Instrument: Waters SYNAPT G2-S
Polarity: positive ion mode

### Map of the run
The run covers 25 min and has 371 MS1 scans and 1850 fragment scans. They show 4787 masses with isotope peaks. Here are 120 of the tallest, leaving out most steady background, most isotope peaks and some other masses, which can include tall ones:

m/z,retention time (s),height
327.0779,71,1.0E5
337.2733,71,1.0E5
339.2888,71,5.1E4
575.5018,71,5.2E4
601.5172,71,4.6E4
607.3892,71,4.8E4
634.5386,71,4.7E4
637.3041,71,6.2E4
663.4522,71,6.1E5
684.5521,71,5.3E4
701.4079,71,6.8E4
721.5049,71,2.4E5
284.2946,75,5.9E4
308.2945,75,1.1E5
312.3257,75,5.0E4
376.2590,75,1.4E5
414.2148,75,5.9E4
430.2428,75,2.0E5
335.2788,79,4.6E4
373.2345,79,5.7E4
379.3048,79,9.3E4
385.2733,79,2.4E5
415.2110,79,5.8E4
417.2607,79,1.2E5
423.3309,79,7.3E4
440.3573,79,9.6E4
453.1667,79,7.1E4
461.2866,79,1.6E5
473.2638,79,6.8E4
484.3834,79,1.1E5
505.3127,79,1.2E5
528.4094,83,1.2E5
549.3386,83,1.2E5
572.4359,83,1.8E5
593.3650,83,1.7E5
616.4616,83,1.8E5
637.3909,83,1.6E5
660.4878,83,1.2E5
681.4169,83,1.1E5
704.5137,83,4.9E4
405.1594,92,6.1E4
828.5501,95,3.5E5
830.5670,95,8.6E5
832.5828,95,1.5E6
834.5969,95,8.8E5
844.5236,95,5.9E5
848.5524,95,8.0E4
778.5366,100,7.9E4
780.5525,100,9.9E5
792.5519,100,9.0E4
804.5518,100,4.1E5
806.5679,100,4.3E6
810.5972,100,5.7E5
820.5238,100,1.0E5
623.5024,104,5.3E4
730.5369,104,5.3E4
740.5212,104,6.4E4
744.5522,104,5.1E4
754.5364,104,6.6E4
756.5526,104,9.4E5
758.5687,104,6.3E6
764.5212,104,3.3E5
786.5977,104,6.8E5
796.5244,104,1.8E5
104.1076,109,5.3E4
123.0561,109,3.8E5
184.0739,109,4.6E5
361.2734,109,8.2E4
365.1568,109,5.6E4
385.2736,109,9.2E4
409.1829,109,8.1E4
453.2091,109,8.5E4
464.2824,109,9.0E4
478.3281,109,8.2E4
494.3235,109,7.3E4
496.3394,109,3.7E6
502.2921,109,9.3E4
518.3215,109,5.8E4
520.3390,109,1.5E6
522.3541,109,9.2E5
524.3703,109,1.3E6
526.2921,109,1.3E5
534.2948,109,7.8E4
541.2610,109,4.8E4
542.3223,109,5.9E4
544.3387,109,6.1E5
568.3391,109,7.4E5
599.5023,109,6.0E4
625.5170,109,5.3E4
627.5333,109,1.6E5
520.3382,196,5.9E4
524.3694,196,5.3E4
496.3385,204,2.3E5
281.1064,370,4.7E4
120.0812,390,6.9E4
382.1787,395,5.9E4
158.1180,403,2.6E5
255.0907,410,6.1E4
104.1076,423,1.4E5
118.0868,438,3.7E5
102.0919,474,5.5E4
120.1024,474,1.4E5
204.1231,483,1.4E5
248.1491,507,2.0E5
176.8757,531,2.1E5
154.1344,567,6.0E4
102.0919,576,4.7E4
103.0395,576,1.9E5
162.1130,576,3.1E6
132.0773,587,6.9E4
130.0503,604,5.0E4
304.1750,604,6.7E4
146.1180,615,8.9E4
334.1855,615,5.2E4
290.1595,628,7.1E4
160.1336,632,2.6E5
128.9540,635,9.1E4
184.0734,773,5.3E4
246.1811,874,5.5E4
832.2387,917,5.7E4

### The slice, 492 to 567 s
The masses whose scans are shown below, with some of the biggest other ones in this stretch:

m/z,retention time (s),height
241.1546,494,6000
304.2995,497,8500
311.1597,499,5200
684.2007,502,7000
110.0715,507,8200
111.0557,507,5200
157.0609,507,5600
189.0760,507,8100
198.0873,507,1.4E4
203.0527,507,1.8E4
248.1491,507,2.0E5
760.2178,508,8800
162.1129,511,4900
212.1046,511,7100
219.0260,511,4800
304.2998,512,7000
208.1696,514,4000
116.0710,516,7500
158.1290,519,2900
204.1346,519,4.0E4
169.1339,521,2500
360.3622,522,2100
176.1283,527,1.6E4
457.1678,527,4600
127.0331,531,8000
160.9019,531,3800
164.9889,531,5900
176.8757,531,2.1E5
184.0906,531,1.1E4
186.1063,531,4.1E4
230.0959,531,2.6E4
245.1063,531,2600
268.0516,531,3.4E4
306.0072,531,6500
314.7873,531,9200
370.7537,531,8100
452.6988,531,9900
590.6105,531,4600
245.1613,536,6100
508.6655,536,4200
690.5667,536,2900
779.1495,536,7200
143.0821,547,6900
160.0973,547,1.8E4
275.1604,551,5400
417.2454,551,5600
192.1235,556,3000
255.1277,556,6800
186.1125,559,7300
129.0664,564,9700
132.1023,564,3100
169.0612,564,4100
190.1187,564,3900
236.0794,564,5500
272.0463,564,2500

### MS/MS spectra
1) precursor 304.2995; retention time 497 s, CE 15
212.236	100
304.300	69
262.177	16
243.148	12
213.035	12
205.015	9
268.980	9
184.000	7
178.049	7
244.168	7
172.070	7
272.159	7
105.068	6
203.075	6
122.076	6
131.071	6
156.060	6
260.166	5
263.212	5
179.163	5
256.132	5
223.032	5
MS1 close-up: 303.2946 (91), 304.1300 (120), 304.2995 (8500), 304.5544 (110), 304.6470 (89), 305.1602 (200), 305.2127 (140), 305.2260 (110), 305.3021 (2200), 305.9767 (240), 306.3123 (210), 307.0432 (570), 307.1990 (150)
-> Ion formula probably C21H38N+.

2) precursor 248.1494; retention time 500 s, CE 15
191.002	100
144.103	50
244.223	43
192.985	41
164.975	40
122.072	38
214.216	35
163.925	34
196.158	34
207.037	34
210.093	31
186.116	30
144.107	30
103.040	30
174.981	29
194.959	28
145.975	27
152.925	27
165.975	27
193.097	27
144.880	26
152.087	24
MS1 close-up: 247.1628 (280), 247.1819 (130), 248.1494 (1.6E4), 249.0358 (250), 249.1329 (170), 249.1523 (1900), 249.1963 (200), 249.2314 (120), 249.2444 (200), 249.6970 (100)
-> Ion formula probably C11H22NO5+. A better scan would help confirm this. Some main peaks are unassigned, so the spectrum may be mixed.

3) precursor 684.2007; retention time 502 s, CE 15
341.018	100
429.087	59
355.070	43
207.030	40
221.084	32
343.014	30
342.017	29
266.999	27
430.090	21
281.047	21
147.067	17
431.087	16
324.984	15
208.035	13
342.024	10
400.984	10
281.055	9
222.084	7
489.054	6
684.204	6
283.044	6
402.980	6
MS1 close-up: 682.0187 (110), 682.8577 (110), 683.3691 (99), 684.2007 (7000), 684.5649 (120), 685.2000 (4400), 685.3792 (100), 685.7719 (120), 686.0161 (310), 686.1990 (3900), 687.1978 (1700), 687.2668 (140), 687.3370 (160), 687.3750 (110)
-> Likely siloxane background ion. A better scan would help confirm this.

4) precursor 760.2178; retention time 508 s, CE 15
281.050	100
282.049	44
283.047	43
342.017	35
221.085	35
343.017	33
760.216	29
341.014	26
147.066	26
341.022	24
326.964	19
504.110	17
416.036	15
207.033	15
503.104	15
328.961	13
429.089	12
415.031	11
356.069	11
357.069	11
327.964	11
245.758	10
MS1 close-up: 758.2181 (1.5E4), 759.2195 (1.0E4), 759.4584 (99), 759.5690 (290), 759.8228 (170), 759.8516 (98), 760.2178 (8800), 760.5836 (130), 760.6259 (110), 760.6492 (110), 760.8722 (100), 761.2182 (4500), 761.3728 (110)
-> Likely siloxane background ion.

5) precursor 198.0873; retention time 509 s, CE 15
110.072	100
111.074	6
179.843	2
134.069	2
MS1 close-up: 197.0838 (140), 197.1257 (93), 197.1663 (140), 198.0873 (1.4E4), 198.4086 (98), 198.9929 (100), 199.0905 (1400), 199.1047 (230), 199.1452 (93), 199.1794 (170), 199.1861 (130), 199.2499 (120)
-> [M+H]+ of C8H11N3O3, probably N-Acetylhistidine, CC(=O)NC(Cc1cnc[nH]1)C(=O)O. Class: Carboxylic acids and derivatives.
Possible structures for C8H11N3O3 [M+H]+ (probability):
N-Acetylhistidine, CC(=O)NC(Cc1cnc[nH]1)C(=O)O: 0.87
something else: 0.13
Peak assignments:
110.072: C5H8N3+ histidine immonium

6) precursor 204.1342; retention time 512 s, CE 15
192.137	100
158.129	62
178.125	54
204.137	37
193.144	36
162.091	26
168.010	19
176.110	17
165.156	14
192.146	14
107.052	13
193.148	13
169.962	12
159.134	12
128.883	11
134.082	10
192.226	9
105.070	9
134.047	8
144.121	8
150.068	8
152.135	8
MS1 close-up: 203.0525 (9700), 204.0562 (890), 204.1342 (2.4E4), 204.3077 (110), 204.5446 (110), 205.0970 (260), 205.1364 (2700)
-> The ion is C8H18N3O3+. A better scan would help confirm this. Some main peaks are unassigned, so the spectrum may be mixed.

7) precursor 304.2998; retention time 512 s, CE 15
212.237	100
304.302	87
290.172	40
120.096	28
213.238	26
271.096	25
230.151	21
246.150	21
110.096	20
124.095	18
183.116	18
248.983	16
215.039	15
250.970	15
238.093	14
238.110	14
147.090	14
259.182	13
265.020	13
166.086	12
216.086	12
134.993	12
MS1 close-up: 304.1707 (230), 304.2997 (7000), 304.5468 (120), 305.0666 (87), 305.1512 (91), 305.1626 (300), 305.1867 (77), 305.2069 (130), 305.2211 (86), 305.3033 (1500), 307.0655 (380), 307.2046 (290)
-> Tentatively Benzododecinium, CCCCCCCCCCCC[N+](C)(C)Cc1ccccc1 or a related isomer (C21H38N, [M]+). Some main peaks are unassigned, so the spectrum may be mixed.

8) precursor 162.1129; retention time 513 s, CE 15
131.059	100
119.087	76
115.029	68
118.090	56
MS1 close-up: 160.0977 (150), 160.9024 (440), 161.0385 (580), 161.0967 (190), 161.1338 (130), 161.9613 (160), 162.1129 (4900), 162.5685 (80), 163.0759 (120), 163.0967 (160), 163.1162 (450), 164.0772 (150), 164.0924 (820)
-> Ion formula probably C7H16NO3+. Some main peaks are unassigned, so the spectrum may be mixed.

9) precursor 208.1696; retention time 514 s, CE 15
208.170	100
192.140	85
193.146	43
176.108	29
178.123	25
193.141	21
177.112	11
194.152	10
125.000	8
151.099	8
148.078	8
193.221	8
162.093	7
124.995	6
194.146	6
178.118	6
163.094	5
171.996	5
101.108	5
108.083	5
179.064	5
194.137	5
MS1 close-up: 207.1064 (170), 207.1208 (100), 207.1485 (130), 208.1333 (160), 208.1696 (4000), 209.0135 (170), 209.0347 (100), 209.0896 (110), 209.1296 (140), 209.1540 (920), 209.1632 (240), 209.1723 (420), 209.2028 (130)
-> Ion formula probably C13H22NO+. A better scan would help confirm this.

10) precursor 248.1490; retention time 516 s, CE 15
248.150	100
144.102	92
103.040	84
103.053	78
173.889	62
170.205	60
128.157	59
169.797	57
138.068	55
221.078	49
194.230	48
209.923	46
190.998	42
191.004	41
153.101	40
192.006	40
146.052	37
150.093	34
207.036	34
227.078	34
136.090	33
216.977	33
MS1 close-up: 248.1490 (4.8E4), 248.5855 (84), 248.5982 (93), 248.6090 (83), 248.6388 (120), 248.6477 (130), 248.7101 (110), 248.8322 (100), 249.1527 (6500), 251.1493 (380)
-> Ion formula probably C11H22NO5+. A better scan would help confirm this. Some main peaks are unassigned, so the spectrum may be mixed.

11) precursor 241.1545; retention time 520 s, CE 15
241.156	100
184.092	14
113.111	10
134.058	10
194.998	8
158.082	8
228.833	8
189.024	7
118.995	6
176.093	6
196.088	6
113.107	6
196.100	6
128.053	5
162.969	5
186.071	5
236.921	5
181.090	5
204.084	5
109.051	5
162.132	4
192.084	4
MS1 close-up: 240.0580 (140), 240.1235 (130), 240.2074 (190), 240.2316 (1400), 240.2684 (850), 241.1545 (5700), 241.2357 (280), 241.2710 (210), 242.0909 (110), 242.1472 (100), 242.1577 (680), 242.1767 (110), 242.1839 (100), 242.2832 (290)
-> Ion formula probably C12H21N2O3+. This spectrum alone may not be enough to confirm it.

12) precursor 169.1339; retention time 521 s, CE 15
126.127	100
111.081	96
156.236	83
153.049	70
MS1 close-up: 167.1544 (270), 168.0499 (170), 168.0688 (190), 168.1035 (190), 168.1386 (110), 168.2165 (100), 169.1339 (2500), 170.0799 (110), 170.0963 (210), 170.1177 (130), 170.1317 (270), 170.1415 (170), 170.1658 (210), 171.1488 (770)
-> Ion formula probably C9H17N2O+. A better scan would help confirm this.
Possible structures for C9H16N2O [M+H]+ (probability):
1-(1-azabicyclo[3.2.1]octan-5-yl)-N-methoxymethanimine, CON=CC12CCCN(CC1)C2: 0.13
CNC(=O)C1CC2CNCC2C1: 0.06
1-acetamidopyrrolizidine, CC(=O)NC1CCN2CCCC12: 0.04
2,8-dimethyl-1-oxa-3,8-diazaspiro[4.5]dec-2-ene, CC1=NCC2(CCN(C)CC2)O1: 0.04
something else: 0.73
Peak assignments:
111.081: C7H11O+ loss of C2H6N2
126.127: C8H16N+ loss of HNCO

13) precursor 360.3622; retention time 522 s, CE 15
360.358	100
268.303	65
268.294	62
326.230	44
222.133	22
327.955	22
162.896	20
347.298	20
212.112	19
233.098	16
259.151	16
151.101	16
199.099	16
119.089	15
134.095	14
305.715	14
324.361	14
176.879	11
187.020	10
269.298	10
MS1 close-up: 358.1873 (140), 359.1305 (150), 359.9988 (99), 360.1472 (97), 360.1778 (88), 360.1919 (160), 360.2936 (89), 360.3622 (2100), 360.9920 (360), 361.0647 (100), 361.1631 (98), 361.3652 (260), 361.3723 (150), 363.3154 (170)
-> Ion formula probably C25H46N+. Some main peaks are unassigned, so the spectrum may be mixed.

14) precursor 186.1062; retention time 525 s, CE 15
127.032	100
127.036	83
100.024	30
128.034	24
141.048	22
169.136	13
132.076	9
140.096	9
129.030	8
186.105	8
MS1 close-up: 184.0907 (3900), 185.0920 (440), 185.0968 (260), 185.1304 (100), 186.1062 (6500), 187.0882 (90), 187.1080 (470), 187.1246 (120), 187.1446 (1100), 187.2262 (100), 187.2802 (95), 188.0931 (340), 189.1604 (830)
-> Ion formula probably C8H16N3S+. A better scan would help confirm this. Some main peaks are unassigned, so the spectrum may be mixed.

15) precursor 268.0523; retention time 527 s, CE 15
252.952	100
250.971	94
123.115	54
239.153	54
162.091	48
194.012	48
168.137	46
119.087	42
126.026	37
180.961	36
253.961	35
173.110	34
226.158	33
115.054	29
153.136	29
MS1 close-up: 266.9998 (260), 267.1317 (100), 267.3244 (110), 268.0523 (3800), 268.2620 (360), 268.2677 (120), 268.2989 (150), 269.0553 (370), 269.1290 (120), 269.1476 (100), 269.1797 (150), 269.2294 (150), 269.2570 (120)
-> Ion formula probably C9H15KN3O2S+. This ion alone may not settle the call. Some main peaks are unassigned, so the spectrum may be mixed.

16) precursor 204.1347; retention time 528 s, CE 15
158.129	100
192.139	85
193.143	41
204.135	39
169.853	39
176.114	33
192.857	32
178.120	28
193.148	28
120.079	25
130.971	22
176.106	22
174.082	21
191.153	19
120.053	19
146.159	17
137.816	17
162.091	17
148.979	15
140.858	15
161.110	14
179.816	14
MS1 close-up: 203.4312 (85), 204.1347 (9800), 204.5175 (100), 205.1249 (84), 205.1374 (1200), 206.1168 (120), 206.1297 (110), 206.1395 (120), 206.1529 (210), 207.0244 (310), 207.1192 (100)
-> The ion is C8H18N3O3+. A better scan would help confirm this. Some main peaks are unassigned, so the spectrum may be mixed.

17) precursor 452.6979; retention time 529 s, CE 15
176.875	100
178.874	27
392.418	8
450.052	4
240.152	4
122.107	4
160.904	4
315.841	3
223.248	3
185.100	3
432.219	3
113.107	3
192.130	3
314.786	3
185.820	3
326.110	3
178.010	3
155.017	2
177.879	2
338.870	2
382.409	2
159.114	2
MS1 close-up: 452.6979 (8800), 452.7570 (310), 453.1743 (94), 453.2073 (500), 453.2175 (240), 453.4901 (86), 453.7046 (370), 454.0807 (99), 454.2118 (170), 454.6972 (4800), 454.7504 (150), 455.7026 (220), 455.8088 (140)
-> Likely inorganic or metal-containing ion.

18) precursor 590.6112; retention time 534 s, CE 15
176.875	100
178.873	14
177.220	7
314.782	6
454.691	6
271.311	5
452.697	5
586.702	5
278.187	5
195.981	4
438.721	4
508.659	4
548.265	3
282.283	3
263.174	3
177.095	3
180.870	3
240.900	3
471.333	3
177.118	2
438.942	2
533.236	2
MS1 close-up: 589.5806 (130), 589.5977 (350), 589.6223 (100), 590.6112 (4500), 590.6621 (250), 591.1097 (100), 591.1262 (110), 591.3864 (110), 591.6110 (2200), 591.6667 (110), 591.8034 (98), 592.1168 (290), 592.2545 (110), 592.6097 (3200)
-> Likely inorganic or metal-containing ion.

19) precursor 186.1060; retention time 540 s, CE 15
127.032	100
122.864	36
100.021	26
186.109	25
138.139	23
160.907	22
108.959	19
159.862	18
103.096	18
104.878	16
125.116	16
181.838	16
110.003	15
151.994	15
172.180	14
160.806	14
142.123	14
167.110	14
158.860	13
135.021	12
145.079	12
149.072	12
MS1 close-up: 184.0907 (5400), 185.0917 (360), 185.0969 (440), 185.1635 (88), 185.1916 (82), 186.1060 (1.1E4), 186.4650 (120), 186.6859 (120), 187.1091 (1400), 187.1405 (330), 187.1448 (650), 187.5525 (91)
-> The ion is C8H16N3S+. Possibly formed in the source. Some main peaks are unassigned, so the spectrum may be mixed.

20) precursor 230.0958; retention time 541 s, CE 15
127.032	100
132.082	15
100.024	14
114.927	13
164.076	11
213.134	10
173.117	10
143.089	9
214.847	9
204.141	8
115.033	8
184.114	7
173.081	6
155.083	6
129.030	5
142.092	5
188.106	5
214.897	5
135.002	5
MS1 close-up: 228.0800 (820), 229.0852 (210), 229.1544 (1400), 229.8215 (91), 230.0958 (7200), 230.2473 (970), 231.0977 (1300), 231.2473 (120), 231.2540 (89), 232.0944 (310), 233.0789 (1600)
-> Ion formula probably C9H16N3O2S+. Class: Carboxylic acids and derivatives. A better scan would help confirm this.
Peak assignments:
115.033: C4H7N2S+ loss of C5H9NO2
127.032: C5H7N2S+ loss of C4H9NO2
132.082: C9H10N+
143.089: C8H15S+ loss of CHN3O2
155.083: C7H11N2O2+ loss of C2H5NS

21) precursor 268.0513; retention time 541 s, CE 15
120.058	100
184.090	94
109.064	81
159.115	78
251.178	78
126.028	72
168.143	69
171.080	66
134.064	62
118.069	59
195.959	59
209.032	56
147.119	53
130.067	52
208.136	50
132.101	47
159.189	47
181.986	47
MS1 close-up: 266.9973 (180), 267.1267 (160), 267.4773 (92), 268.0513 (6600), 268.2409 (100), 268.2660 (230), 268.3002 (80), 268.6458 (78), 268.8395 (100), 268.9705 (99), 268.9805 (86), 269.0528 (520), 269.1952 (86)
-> Ion formula probably C9H15KN3O2S+. This ion alone may not settle the call. Some main peaks are unassigned, so the spectrum may be mixed.

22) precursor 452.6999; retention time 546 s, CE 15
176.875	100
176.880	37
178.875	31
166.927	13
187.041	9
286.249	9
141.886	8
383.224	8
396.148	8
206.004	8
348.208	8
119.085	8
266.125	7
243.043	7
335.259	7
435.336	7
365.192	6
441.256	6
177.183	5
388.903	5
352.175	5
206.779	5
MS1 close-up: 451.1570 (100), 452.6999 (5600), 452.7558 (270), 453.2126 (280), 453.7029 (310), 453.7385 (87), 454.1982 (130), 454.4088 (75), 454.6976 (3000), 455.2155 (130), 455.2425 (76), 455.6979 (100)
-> Likely inorganic or metal-containing ion. A better scan would help confirm this.

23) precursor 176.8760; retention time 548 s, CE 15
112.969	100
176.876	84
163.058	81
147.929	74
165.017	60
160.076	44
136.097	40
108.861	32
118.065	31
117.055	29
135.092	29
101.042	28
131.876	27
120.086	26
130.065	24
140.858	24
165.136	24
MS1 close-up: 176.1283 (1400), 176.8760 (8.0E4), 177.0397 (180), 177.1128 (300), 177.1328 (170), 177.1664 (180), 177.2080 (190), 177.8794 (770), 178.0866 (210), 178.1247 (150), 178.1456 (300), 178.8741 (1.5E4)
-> Unknown.

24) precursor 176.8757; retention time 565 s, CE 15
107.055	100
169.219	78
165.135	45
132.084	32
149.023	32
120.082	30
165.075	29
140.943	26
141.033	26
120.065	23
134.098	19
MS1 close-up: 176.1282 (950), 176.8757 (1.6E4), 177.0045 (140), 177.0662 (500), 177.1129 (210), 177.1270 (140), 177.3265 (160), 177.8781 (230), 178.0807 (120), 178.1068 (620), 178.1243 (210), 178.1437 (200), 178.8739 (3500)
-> No confident match or formula.

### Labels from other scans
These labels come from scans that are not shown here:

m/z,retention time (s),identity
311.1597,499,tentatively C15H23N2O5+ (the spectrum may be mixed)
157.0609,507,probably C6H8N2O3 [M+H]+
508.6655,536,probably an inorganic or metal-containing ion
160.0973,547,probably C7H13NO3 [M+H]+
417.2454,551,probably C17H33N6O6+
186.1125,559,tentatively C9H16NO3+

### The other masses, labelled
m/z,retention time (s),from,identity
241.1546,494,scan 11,tentatively C12H21N2O3+
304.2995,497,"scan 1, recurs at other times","tentatively C21H38N+ (perhaps background, or a peak's tail)"
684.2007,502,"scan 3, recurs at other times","probably a siloxane background ion (perhaps background, or a peak's tail)"
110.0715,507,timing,probably an in-source fragment of the molecule that gives 198.0873 (likely N-Acetylhistidine)
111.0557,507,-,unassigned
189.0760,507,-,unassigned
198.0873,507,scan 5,"likely N-Acetylhistidine, C8H11N3O3 [M+H]+"
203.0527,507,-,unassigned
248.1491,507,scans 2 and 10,tentatively C11H22NO5+ (the spectrum may be mixed)
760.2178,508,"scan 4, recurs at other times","probably a siloxane background ion (perhaps background, or a peak's tail)"
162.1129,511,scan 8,tentatively C7H16NO3+ (the spectrum may be mixed)
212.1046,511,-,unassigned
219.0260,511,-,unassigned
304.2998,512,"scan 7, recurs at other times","tentatively Benzododecinium or an isomer, C21H38N [M]+ (the spectrum may be mixed), usually a lab contaminant (perhaps background, or a peak's tail)"
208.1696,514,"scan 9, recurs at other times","tentatively C13H22NO+ (perhaps background, or a peak's tail)"
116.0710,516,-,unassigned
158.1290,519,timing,probably an in-source fragment of the molecule that gives 204.1346 (C8H18N3O3+)
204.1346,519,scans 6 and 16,probably C8H18N3O3+ (the spectrum may be mixed)
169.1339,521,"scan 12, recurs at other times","tentatively C9H17N2O+ (perhaps background, or a peak's tail)"
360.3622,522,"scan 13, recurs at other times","tentatively C25H46N+ (the spectrum may be mixed) (perhaps background, or a peak's tail)"
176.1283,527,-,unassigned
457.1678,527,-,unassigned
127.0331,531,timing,probably an in-source fragment of the molecule that gives 186.1063 (tentatively C8H16N3S+)
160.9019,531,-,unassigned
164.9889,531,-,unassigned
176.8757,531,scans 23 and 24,unassigned
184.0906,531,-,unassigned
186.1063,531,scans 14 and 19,tentatively C8H16N3S+ (the spectrum may be mixed)
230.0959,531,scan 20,tentatively C9H16N3O2S+
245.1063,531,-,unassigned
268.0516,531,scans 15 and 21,tentatively C9H15KN3O2S+ (the spectrum may be mixed)
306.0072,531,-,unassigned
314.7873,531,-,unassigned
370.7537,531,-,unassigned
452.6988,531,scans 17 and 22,probably an inorganic or metal-containing ion
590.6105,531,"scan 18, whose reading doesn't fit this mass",unassigned
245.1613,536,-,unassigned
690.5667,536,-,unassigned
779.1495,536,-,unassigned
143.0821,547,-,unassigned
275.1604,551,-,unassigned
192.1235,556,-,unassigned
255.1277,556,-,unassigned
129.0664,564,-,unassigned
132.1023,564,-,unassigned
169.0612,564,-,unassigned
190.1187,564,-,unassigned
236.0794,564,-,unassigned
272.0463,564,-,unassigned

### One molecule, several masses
- At 507 s, 2 masses probably come from one molecule, likely N-Acetylhistidine (C8H11N3O3): 198.0873 [M+H]+ and 110.0715 fragment.